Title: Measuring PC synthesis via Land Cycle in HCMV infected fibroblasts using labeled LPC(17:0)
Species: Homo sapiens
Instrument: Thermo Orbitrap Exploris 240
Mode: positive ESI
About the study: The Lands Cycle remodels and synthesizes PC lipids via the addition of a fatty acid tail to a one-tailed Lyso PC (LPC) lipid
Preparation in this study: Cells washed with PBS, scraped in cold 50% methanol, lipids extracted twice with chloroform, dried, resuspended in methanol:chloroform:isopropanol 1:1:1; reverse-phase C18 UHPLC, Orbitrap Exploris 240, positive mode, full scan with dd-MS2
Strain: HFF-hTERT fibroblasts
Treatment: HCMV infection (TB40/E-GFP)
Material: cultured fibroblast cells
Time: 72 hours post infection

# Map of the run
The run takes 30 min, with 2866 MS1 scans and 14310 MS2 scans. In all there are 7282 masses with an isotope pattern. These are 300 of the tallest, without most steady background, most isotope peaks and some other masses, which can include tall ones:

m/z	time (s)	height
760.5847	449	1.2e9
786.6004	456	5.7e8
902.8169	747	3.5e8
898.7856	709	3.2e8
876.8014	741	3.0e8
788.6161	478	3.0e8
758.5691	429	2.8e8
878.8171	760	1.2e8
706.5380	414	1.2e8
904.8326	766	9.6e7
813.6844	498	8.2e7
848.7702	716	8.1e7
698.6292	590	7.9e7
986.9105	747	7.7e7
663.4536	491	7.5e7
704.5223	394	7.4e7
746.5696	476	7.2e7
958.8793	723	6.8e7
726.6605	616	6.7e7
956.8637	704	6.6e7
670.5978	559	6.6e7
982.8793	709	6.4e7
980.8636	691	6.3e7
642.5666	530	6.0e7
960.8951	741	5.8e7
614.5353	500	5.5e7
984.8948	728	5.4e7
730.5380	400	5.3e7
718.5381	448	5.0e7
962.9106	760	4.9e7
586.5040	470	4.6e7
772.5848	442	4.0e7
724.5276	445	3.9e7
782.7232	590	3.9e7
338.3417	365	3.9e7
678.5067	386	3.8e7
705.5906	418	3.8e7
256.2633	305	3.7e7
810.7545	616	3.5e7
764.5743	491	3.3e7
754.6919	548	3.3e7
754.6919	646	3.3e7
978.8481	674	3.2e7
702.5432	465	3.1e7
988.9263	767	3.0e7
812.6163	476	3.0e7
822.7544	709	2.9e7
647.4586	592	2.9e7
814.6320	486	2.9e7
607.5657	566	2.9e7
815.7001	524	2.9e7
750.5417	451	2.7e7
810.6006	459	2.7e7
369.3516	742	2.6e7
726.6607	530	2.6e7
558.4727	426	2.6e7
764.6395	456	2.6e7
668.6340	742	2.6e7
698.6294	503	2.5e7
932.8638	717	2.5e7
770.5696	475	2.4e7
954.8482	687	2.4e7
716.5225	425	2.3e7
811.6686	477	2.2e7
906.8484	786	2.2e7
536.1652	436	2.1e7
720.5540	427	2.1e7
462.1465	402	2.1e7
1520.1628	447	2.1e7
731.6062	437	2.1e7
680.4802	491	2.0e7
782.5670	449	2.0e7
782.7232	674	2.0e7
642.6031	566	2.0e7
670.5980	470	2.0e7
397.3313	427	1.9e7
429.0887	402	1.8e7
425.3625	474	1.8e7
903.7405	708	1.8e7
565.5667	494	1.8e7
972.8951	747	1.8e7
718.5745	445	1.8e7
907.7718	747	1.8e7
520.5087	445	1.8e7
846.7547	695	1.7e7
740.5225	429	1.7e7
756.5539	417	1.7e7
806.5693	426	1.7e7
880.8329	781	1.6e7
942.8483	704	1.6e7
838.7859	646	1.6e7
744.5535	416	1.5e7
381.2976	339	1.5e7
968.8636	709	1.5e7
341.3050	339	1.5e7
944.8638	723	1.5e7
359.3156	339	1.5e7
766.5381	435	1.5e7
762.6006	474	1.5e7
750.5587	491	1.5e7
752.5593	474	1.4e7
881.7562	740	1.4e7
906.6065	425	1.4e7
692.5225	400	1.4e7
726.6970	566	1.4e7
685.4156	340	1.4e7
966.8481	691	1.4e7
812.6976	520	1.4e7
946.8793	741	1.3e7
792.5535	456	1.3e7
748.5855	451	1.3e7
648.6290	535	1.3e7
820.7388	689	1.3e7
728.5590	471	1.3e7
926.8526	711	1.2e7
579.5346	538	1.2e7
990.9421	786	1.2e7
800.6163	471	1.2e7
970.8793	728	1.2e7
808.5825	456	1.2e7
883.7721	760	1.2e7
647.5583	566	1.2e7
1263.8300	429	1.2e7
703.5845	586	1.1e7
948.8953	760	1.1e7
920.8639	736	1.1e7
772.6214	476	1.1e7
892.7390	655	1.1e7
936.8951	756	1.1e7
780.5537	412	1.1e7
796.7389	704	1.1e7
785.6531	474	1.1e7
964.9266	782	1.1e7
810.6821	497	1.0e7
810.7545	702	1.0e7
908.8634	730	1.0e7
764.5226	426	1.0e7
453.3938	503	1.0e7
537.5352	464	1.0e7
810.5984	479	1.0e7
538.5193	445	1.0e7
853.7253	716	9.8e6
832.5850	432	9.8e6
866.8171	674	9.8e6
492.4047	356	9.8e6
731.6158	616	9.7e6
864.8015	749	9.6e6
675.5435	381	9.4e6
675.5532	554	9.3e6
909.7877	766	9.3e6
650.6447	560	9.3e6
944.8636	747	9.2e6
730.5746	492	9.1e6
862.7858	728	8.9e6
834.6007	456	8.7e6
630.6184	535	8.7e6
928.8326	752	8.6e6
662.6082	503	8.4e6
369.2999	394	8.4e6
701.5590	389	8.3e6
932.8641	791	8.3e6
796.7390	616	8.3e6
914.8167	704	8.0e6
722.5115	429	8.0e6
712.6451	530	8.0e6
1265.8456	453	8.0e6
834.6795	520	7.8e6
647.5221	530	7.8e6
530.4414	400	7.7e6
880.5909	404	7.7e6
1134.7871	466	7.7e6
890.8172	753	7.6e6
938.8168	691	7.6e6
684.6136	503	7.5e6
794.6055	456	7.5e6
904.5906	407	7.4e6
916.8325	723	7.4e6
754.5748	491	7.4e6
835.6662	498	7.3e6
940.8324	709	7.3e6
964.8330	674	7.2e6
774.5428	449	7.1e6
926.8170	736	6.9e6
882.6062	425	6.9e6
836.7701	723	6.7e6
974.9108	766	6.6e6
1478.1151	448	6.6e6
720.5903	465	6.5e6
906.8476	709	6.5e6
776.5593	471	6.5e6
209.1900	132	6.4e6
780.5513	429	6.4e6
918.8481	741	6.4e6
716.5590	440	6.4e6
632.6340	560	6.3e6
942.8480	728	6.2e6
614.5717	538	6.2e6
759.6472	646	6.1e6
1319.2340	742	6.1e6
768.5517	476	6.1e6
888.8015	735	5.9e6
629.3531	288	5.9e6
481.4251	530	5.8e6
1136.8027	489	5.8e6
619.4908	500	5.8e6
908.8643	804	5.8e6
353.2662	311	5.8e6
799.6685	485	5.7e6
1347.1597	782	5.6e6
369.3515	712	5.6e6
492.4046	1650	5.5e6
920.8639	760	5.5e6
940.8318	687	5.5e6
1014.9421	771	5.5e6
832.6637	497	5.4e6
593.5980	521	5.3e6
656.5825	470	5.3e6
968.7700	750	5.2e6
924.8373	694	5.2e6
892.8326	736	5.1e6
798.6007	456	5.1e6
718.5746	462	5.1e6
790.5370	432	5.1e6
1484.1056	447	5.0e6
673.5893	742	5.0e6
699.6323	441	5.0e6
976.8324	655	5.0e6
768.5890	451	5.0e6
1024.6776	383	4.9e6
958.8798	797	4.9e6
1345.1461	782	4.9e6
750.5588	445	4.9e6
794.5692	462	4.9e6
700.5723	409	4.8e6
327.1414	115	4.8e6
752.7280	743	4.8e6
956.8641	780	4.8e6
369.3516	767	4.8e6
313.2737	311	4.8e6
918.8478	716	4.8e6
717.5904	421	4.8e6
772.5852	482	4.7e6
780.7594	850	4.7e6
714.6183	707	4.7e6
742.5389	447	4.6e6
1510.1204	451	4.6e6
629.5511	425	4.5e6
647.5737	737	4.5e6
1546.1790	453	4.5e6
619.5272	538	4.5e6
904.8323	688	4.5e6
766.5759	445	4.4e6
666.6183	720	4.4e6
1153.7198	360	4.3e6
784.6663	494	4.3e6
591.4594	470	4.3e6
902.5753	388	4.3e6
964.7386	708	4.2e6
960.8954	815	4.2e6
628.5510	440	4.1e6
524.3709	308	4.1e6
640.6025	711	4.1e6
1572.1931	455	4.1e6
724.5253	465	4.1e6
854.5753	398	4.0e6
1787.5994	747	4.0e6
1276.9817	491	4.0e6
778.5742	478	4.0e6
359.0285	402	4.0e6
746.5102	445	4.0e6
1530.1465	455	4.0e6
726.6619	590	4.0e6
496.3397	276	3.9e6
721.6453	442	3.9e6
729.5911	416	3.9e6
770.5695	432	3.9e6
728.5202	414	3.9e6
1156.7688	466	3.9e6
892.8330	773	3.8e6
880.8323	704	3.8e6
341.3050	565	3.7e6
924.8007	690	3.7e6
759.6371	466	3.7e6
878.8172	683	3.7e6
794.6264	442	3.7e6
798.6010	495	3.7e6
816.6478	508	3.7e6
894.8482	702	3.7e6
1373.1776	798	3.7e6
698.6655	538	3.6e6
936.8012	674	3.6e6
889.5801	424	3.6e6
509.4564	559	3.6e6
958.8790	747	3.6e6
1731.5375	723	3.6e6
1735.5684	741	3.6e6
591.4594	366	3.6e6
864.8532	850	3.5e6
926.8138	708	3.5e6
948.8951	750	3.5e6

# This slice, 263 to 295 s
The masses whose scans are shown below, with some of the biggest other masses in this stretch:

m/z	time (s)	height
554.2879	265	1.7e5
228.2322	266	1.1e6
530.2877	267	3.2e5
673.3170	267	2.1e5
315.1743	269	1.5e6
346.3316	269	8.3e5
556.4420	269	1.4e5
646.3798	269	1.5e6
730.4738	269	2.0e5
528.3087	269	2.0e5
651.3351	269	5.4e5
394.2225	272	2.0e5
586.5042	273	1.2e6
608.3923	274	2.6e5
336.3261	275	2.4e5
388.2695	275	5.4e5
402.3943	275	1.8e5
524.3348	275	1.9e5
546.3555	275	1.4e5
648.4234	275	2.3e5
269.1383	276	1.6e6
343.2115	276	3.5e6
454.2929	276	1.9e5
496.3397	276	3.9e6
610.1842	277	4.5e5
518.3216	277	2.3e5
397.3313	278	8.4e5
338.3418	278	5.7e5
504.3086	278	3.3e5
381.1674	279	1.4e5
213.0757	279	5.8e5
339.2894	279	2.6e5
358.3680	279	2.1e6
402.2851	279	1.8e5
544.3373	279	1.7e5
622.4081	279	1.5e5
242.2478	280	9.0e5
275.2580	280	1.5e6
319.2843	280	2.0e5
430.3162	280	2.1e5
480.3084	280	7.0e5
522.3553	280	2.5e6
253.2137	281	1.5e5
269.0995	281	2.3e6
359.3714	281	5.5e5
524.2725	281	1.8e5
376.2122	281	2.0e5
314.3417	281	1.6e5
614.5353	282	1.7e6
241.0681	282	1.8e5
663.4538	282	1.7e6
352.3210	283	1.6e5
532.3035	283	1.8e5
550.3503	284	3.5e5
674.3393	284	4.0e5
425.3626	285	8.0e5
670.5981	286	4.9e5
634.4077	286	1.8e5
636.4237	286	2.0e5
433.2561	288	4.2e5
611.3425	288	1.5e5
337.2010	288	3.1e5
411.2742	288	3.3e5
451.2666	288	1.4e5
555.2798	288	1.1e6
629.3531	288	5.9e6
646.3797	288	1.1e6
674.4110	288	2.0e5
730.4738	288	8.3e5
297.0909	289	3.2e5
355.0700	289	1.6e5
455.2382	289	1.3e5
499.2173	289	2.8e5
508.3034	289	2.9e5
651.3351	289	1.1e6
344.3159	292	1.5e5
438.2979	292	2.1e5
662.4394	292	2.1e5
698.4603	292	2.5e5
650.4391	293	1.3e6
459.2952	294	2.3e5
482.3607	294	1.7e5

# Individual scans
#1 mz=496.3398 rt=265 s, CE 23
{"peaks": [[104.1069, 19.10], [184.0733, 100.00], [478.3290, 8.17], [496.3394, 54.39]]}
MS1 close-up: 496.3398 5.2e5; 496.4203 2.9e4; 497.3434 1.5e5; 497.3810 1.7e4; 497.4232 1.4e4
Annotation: Lipid: LPC 16:0 (C24H50NO7P, [M+H]+).
Peaks: 104.1069 C5H14NO+; 184.0733 C5H15NO4P+; 478.3290 C24H49NO6P+ loss of H2O; 496.3394 C24H51NO7P+ precursor

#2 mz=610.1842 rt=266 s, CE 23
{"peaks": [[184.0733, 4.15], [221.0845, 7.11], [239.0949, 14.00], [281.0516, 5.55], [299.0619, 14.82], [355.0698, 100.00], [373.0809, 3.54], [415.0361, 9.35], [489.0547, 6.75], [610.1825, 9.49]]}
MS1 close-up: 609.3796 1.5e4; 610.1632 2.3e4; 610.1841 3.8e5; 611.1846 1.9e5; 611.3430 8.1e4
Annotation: Reads as siloxane background ion.

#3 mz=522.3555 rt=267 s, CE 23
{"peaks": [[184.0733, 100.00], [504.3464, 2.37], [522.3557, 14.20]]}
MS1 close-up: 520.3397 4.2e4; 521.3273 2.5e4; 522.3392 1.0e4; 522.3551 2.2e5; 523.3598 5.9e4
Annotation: The ion is C26H53NO7P+. Likely class: Glycerophospholipids.
Peaks: 184.0733 C5H15NO4P+; 522.3557 C26H53NO7P+ precursor

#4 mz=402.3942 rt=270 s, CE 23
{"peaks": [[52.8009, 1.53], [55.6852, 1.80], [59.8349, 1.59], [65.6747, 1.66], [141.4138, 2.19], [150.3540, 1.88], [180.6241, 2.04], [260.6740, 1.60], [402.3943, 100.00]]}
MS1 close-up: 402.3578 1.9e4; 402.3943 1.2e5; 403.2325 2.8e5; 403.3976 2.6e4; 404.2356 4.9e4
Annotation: Ion formula probably C24H52NO3+. A better scan would help confirm this.

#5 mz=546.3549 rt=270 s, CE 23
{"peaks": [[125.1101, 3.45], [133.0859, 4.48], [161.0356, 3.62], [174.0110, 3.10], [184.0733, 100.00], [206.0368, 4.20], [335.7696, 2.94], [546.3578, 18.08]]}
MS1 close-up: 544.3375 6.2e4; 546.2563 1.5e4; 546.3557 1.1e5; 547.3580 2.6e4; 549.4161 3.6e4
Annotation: Tentatively the lipid LPC 20:3 (C28H52NO7P, [M+H]+).
Peaks: 184.0733 C5H15NO4P+; 546.3578 C28H53NO7P+ precursor

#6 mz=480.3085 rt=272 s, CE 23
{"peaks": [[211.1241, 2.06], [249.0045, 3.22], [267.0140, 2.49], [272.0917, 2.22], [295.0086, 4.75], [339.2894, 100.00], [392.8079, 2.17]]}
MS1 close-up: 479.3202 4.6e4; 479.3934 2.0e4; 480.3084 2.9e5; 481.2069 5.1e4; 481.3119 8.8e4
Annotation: Fragments are those of a lysophosphatidylethanolamine. Mass fits LPE 18:1, C23H46NO7P, as [M+H]+. Double-bond position and branching are not determined.
Peaks: 339.2894 C21H39O3+

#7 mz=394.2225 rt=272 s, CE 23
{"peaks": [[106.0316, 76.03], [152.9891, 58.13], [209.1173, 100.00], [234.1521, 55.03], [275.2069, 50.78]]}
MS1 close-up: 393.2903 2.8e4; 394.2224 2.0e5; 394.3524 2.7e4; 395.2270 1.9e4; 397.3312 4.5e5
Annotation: Ion formula probably C21H32NO6+. A better scan would help confirm this.

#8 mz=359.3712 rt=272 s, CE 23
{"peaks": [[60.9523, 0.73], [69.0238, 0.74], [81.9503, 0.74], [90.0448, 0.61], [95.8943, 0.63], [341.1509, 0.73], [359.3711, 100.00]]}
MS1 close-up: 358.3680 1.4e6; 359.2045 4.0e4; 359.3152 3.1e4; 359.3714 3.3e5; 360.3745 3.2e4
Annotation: Ion formula probably C22H48NO2+. What was isolated is the M+1 isotope of that ion.

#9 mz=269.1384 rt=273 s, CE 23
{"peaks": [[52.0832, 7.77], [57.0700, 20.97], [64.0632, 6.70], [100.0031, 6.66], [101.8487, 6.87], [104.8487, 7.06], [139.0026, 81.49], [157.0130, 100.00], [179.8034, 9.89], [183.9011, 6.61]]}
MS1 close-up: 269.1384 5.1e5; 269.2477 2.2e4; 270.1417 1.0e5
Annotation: Ion C14H21O5+, likely [M+H]+ of C14H20O5; structure open. Likely class: Furans.
Peaks: 57.0700 C4H9+; 157.0130 C6H5O5+

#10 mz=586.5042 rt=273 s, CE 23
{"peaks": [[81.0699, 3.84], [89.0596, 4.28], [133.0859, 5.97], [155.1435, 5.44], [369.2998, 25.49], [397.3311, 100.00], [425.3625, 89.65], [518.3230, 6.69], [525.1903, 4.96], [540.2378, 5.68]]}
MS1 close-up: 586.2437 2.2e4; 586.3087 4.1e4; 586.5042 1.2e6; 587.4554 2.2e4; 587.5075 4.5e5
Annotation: Ion C34H68NO6+, likely [M+NH4]+ of C34H64O6; structure open. Likely class: Glycerolipids.
Peaks: 155.1435 C10H19O+; 369.2998 C22H41O4+; 397.3311 C24H45O4+; 425.3625 C26H49O4+

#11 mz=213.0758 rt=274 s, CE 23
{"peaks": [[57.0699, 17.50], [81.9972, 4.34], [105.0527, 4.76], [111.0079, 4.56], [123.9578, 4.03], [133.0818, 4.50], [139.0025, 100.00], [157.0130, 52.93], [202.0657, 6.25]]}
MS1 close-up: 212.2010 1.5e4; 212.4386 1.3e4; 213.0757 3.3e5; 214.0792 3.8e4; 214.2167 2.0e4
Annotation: Ion C10H13O5+, likely [M+H]+ of C10H12O5; structure open. Likely class: Furans.
Structure candidates for C10H12O5 [M+H]+, most likely first: 0.08 2-butoxycarbonylfuran-3-carboxylic acid, CCCCOC(=O)c1occc1C(=O)O; 0.03 3-butoxycarbonylfuran-2-carboxylic acid, CCCCOC(=O)c1ccoc1C(=O)O; 0.89 other
Peaks: 57.0699 C4H9+; 111.0079 C5H3O3+; 157.0130 C6H5O5+ loss of C4H8

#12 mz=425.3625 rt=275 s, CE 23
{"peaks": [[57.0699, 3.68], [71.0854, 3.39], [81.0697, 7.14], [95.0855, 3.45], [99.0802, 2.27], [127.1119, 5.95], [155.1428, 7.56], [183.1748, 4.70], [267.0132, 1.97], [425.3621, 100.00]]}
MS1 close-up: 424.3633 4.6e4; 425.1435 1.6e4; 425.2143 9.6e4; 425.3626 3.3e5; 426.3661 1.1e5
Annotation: The ion is C26H49O4+. May be an in-source fragment.
Peaks: 57.0699 C4H9+; 71.0854 C5H11+; 81.0697 C6H9+; 95.0855 C7H11+; 99.0802 C6H11O+; 127.1119 C8H15O+; 155.1428 C10H19O+; 183.1748 C12H23O+; 425.3621 C26H49O4+ precursor

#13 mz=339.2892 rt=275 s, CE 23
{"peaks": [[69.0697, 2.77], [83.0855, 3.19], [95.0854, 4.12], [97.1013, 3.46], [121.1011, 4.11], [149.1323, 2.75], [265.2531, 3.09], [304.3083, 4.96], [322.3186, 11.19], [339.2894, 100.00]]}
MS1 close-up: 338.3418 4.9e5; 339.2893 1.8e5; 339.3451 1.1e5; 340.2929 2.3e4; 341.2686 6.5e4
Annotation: Ion formula probably C21H39O3+. May be an in-source fragment.
Peaks: 69.0697 C5H9+; 83.0855 C6H11+; 95.0854 C7H11+; 97.1013 C7H13+; 121.1011 C9H13+; 149.1323 C11H17+; 265.2531 C18H33O+ loss of C3H6O2; 339.2894 C21H39O3+ precursor

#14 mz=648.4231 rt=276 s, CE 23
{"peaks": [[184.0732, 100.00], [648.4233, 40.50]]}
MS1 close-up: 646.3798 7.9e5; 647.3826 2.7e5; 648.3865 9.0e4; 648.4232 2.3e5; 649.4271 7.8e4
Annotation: Ion formula probably C33H63NO9P+.
Peaks: 184.0732 C5H15NO4P+; 648.4233 C33H63NO9P+ precursor

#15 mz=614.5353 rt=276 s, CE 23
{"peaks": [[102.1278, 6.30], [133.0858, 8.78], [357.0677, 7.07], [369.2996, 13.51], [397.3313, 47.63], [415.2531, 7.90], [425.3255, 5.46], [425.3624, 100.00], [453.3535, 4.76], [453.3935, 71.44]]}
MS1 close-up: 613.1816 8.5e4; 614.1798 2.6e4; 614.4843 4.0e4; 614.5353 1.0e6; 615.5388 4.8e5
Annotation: Ion C36H72NO6+, likely [M+NH4]+ of C36H68O6; structure open. Likely class: Glycerolipids.
Peaks: 369.2996 C22H41O4+; 397.3313 C24H45O4+; 425.3624 C26H49O4+; 453.3935 C28H53O4+

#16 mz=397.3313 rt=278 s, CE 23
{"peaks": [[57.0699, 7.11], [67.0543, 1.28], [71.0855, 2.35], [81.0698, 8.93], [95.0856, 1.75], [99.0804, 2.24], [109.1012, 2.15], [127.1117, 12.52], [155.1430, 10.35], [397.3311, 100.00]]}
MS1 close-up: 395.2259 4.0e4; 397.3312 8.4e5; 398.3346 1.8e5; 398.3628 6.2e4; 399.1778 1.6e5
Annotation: The ion is C24H45O4+. Likely class: Fatty Acyls. May be an in-source fragment.
Peaks: 57.0699 C4H9+; 67.0543 C5H7+; 71.0855 C5H11+; 81.0698 C6H9+; 95.0856 C7H11+; 99.0804 C6H11O+; 109.1012 C8H13+; 127.1117 C8H15O+; 155.1430 C10H19O+; 397.3311 C24H45O4+ precursor

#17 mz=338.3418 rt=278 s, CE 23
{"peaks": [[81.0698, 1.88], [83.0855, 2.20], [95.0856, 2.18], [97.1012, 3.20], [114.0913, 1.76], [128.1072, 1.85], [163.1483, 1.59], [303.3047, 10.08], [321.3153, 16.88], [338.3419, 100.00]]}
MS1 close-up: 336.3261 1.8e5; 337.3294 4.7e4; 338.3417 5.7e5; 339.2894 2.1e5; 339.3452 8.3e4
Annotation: Ion C22H44NO+, likely [M+H]+ of C22H43NO; structure open. Likely class: Fatty Acyls.
Peaks: 81.0698 C6H9+; 83.0855 C6H11+; 95.0856 C7H11+; 97.1012 C7H13+; 114.0913 C6H12NO+; 128.1072 C7H14NO+; 163.1483 C12H19+; 303.3047 C22H39+ loss of H2O + NH3; 321.3153 C22H41O+ loss of NH3; 338.3419 C22H44NO+ precursor

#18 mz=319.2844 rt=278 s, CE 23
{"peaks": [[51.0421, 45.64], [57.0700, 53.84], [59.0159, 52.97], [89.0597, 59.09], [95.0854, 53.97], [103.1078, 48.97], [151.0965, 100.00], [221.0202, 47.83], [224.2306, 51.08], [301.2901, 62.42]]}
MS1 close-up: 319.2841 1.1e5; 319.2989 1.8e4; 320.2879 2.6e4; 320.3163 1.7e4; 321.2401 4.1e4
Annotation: Ion formula probably C18H39O4+. A better scan would help confirm this.

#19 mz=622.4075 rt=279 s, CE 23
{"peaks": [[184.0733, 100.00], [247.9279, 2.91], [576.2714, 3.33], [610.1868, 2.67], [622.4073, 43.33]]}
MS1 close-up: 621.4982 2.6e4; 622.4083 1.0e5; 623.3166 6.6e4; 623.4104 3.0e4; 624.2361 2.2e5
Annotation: Probably PC 23:1;O, C31H60NO9P, as [M+H]+.
Peaks: 184.0733 C5H15NO4P+; 622.4073 C31H61NO9P+ precursor

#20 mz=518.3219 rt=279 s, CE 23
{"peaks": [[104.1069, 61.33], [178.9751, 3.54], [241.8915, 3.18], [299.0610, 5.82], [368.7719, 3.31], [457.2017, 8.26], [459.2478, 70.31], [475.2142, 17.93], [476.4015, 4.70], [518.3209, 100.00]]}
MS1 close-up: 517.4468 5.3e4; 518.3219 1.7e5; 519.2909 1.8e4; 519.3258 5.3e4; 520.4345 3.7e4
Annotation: This mass peaks at the same time as that of scan 1, and together they fit one molecule, C24H50NO7P, as [M+H]+ there and [M+Na]+ here. [M+Na]+ of LPC 16:0, C24H50NO7P.
Peaks: 104.1069 C5H14NO+; 459.2478 C21H41NaO7P+ loss of C3H9N; 518.3209 C24H50NNaO7P+ precursor

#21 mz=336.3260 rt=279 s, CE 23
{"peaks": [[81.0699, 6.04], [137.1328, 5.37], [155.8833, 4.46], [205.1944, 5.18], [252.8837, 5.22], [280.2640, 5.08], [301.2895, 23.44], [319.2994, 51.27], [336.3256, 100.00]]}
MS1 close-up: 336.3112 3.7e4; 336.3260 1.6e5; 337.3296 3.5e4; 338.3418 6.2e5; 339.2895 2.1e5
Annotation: Ion formula probably C22H42NO+.
Peaks: 81.0699 C6H9+; 137.1328 C10H17+; 205.1944 C15H25+; 280.2640 C18H34NO+ loss of C4H8; 301.2895 C22H37+ loss of H2O + NH3; 319.2994 C22H39O+ loss of NH3; 336.3256 C22H42NO+ precursor

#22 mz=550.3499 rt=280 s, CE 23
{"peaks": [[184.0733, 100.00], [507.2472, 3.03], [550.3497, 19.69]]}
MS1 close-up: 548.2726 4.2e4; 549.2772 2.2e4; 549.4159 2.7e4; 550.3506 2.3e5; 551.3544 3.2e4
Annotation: Tentatively the lipid PC 19:1 (C27H52NO8P, [M+H]+).
Peaks: 184.0733 C5H15NO4P+; 550.3497 C27H53NO8P+ precursor

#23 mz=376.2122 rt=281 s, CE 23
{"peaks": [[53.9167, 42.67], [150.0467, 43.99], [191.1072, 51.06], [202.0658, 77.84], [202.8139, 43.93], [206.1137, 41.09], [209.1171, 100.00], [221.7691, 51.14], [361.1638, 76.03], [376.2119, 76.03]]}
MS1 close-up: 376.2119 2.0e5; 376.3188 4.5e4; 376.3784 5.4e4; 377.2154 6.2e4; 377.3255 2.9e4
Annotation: Ion formula probably C21H30NO5+.
Peaks: 191.1072 C12H15O2+; 202.0658 C15H8N+; 209.1171 C12H17O3+; 376.2119 C21H30NO5+ precursor

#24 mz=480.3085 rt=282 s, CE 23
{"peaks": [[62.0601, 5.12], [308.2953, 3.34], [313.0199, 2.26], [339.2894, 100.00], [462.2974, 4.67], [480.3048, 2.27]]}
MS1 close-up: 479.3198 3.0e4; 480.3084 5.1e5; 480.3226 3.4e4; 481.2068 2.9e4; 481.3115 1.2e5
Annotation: Lipid: LPE 18:1 (C23H46NO7P, [M+H]+).
Peaks: 62.0601 C2H8NO+; 339.2894 C21H39O3+; 462.2974 C23H45NO6P+ loss of H2O; 480.3048 C23H47NO7P+ precursor

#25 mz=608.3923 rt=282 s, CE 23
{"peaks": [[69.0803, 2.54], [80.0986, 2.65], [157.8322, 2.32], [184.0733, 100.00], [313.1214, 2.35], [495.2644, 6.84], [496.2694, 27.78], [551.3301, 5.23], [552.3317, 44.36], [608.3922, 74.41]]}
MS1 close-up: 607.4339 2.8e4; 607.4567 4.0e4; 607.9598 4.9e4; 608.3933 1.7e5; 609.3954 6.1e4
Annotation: Tentatively the lipid PC 22:1;O (C30H59NO9P, [M]+).
Peaks: 184.0733 C5H15NO4P+; 608.3922 C30H59NO9P+ precursor

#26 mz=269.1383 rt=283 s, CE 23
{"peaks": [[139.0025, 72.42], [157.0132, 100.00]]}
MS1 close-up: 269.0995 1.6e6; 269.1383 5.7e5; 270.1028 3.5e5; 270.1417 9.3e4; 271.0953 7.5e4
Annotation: The ion is C14H21O5+. Likely class: Furans. The spectrum may be mixed.
Peaks: 157.0132 C6H5O5+

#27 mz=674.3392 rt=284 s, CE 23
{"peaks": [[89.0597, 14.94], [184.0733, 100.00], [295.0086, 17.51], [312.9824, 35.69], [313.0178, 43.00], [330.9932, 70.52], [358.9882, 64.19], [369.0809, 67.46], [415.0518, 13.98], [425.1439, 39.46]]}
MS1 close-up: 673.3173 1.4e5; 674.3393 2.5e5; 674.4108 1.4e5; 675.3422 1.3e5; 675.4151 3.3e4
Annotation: No confident match or formula.

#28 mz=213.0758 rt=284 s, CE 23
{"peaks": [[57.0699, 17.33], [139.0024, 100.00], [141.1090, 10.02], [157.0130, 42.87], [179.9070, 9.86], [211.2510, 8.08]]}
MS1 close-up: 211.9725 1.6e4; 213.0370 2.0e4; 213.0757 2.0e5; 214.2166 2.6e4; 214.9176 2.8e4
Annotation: Ion C10H13O5+, likely [M+H]+ of C10H12O5; structure open. Likely class: Furans.
Structure candidates for C10H12O5 [M+H]+, most likely first: 0.08 2-butoxycarbonylfuran-3-carboxylic acid, CCCCOC(=O)c1occc1C(=O)O; 0.03 3-butoxycarbonylfuran-2-carboxylic acid, CCCCOC(=O)c1ccoc1C(=O)O; 0.89 other
Peaks: 57.0699 C4H9+; 157.0130 C6H5O5+ loss of C4H8

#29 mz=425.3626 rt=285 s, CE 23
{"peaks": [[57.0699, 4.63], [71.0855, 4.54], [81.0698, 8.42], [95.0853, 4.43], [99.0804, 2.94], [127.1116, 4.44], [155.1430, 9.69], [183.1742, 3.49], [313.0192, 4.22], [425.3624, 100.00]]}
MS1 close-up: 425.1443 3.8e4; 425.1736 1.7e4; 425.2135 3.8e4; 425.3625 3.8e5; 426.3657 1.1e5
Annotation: The ion is C26H49O4+. May be an in-source fragment.
Peaks: 57.0699 C4H9+; 71.0855 C5H11+; 81.0698 C6H9+; 95.0853 C7H11+; 99.0804 C6H11O+; 127.1116 C8H15O+; 155.1430 C10H19O+; 183.1742 C12H23O+; 425.3624 C26H49O4+ precursor

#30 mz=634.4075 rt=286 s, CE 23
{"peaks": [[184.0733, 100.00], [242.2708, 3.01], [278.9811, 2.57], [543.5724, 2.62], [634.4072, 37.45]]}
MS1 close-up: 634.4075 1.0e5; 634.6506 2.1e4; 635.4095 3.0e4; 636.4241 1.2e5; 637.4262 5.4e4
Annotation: Tentatively the lipid PS 26:0 (C32H62NO10P, [M+H-H2O]+).
Peaks: 184.0733 C5H15NO4P+; 634.4072 C32H61NO9P+ precursor

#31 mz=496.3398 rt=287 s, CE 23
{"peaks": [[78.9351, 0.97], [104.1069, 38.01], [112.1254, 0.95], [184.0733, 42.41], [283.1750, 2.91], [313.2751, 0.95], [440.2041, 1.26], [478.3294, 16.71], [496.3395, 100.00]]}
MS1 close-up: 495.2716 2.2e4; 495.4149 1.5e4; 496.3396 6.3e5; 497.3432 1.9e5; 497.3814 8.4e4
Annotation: [M+H]+ of LPC 16:0, C24H50NO7P (rule-based lipid annotation).
Peaks: 104.1069 C5H14NO+; 184.0733 C5H15NO4P+; 478.3294 C24H49NO6P+ loss of H2O; 496.3395 C24H51NO7P+ precursor

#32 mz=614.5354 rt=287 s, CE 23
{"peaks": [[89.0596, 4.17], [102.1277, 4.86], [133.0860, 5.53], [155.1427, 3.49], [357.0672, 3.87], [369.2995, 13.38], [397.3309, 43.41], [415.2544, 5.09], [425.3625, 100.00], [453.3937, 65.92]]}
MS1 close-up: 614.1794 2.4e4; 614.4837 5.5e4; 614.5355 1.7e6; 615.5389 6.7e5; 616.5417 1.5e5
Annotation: Ion C36H72NO6+, likely [M+NH4]+ of C36H68O6; structure open. Likely class: Glycerolipids.
Peaks: 369.2995 C22H41O4+; 397.3309 C24H45O4+; 425.3625 C26H49O4+; 453.3937 C28H53O4+

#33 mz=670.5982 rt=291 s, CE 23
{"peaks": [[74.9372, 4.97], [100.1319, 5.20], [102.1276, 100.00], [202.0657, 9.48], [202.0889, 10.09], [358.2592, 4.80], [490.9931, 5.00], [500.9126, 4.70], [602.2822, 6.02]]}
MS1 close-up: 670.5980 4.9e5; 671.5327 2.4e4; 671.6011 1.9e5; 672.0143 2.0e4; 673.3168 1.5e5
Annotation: Candidate ion formulas, none certain: C40H80NO6+, score 0.72.

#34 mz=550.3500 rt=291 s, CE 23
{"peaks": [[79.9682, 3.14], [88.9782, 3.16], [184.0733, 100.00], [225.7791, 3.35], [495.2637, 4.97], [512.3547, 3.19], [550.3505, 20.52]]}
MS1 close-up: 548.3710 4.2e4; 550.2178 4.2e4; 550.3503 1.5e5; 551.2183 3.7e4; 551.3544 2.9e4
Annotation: Tentatively the lipid PC 19:1 (C27H52NO8P, [M+H]+).
Peaks: 184.0733 C5H15NO4P+; 550.3505 C27H53NO8P+ precursor

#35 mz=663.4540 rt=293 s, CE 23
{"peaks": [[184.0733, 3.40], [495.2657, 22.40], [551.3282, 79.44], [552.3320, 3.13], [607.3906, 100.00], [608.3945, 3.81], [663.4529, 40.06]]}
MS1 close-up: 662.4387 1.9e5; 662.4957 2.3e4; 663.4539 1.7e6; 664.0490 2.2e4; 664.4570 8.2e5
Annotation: Likely Tris(2,4-di-tert-butylphenyl)phosphate, CC(C)(C)c1ccc(OP(=O)(Oc2ccc(C(C)(C)C)cc2C(C)(C)C)Oc2ccc(C(C)(C)C)cc2C(C)(C)C)c(C(C)(C)C)c1 (C42H63O4P, [M+H]+). Likely class: Organic phosphoric acids and derivatives.
Structure candidates for C42H63O4P [M+H]+, most likely first: 0.78 Tris(2,4-di-tert-butylphenyl)phosphate, CC(C)(C)c1ccc(OP(=O)(Oc2ccc(C(C)(C)C)cc2C(C)(C)C)Oc2ccc(C(C)(C)C)cc2C(C)(C)C)c(C(C)(C)C)c1; 0.22 other
Peaks: 495.2657 C30H40O4P+; 551.3282 C34H48O4P+; 607.3906 C38H56O4P+ loss of C4H8; 663.4529 C42H64O4P+ precursor

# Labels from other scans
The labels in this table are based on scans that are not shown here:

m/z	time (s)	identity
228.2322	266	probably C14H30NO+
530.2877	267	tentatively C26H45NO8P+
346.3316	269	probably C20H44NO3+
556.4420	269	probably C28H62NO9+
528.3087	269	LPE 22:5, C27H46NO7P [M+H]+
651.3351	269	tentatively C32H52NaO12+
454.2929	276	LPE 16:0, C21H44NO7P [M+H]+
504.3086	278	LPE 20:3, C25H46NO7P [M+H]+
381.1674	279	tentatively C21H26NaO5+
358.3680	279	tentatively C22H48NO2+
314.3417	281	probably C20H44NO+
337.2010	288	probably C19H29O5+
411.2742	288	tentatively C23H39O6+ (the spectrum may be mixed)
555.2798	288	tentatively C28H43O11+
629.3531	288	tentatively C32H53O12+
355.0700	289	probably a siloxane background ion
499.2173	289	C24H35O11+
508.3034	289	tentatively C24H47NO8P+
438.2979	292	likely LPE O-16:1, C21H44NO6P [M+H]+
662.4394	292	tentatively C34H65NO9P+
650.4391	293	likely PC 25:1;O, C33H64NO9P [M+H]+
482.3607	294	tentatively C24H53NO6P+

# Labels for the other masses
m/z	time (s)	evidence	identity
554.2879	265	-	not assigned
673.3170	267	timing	probably [M+2Na-H]+ of the molecule that gives 651.3351 (tentatively C32H52O12)
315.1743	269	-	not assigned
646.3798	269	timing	probably [M+NH4]+ of the molecule that gives 651.3351 (tentatively C32H52O12)
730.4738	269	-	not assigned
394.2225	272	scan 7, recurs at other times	tentatively C21H32NO6+ (perhaps background, or a peak's tail)
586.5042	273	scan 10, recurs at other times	probably C34H64O6 [M+NH4]+ (perhaps background, or a peak's tail)
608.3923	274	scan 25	tentatively PC 22:1;O, C30H59NO9P [M]+
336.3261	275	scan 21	tentatively C22H42NO+
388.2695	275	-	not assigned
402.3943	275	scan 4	tentatively C24H52NO3+
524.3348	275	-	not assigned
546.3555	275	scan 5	tentatively LPC 20:3, C28H52NO7P [M+H]+
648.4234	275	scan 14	tentatively C33H63NO9P+
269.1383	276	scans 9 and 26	probably C14H20O5 [M+H]+
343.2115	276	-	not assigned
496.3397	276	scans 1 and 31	LPC 16:0, C24H50NO7P [M+H]+
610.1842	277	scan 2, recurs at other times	probably a siloxane background ion (perhaps background, or a peak's tail)
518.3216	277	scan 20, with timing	probably [M+Na]+ of the molecule that gives 496.3397 (LPC 16:0)
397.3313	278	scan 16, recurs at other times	C24H45O4+ (perhaps background, or a peak's tail)
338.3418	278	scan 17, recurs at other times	probably C22H43NO [M+H]+ (perhaps background, or a peak's tail)
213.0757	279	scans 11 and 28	probably C10H12O5 [M+H]+
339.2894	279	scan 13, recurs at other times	tentatively C21H39O3+ (perhaps background, or a peak's tail)
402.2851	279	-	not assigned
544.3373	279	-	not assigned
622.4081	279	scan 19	likely PC 23:1;O, C31H60NO9P [M+H]+
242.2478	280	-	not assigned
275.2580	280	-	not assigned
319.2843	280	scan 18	tentatively C18H39O4+
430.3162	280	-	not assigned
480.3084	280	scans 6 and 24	LPE 18:1, C23H46NO7P [M+H]+
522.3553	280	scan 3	C26H53NO7P+
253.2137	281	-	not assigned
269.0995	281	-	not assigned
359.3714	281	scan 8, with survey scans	probably an isotope peak of 358.3680
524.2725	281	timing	probably [M+2Na-H]+ of the molecule that gives 480.3084 (LPE 18:1)
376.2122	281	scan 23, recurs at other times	tentatively C21H30NO5+ (perhaps background, or a peak's tail)
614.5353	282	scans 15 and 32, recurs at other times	probably C36H68O6 [M+NH4]+ (perhaps background, or a peak's tail)
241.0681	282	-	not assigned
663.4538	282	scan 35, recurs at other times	likely Tris(2,4-di-tert-butylphenyl)phosphate, C42H63O4P [M+H]+, usually a lab contaminant (perhaps background, or a peak's tail)
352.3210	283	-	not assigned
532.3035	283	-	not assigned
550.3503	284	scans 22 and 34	tentatively PC 19:1, C27H52NO8P [M+H]+
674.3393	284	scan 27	not assigned
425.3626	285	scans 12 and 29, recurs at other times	C26H49O4+ (perhaps background, or a peak's tail)
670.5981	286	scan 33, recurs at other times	not assigned (perhaps background, or a peak's tail)
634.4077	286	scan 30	tentatively PS 26:0, C32H62NO10P [M+H-H2O]+
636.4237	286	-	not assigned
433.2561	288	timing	probably [M+Na]+ of the molecule that gives 411.2742 (tentatively C23H38O6)
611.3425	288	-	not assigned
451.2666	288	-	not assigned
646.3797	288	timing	probably [M+NH4]+ of the molecule that gives 629.3531 (tentatively C32H52O12)
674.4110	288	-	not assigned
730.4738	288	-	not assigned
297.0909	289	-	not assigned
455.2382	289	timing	probably [M+2Na-H]+ of the molecule that gives 411.2742 (tentatively C23H38O6)
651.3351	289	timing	probably [M+Na]+ of the molecule that gives 629.3531 (tentatively C32H52O12)
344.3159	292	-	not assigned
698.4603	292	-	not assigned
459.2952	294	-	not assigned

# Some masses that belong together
- At 269 s, 3 masses probably come from one molecule, C32H52O12: 651.3351 [M+Na]+, 646.3798 [M+NH4]+ and 673.3170 [M+2Na-H]+.
- At 276 s, 2 masses probably come from one molecule, LPC 16:0 (C24H50NO7P): 496.3397 [M+H]+ and 518.3216 [M+Na]+.
- At 280 s, 2 masses probably come from one molecule, LPE 18:1 (C23H46NO7P): 480.3084 [M+H]+ and 524.2725 [M+2Na-H]+.
- At 288 s, 3 masses probably come from one molecule, C32H52O12: 629.3531 [M+H]+, 651.3351 [M+Na]+ and 646.3797 [M+NH4]+.
- At 288 s, 3 masses probably come from one molecule, C23H38O6: 411.2742 [M+H]+, 433.2561 [M+Na]+ and 455.2382 [M+2Na-H]+.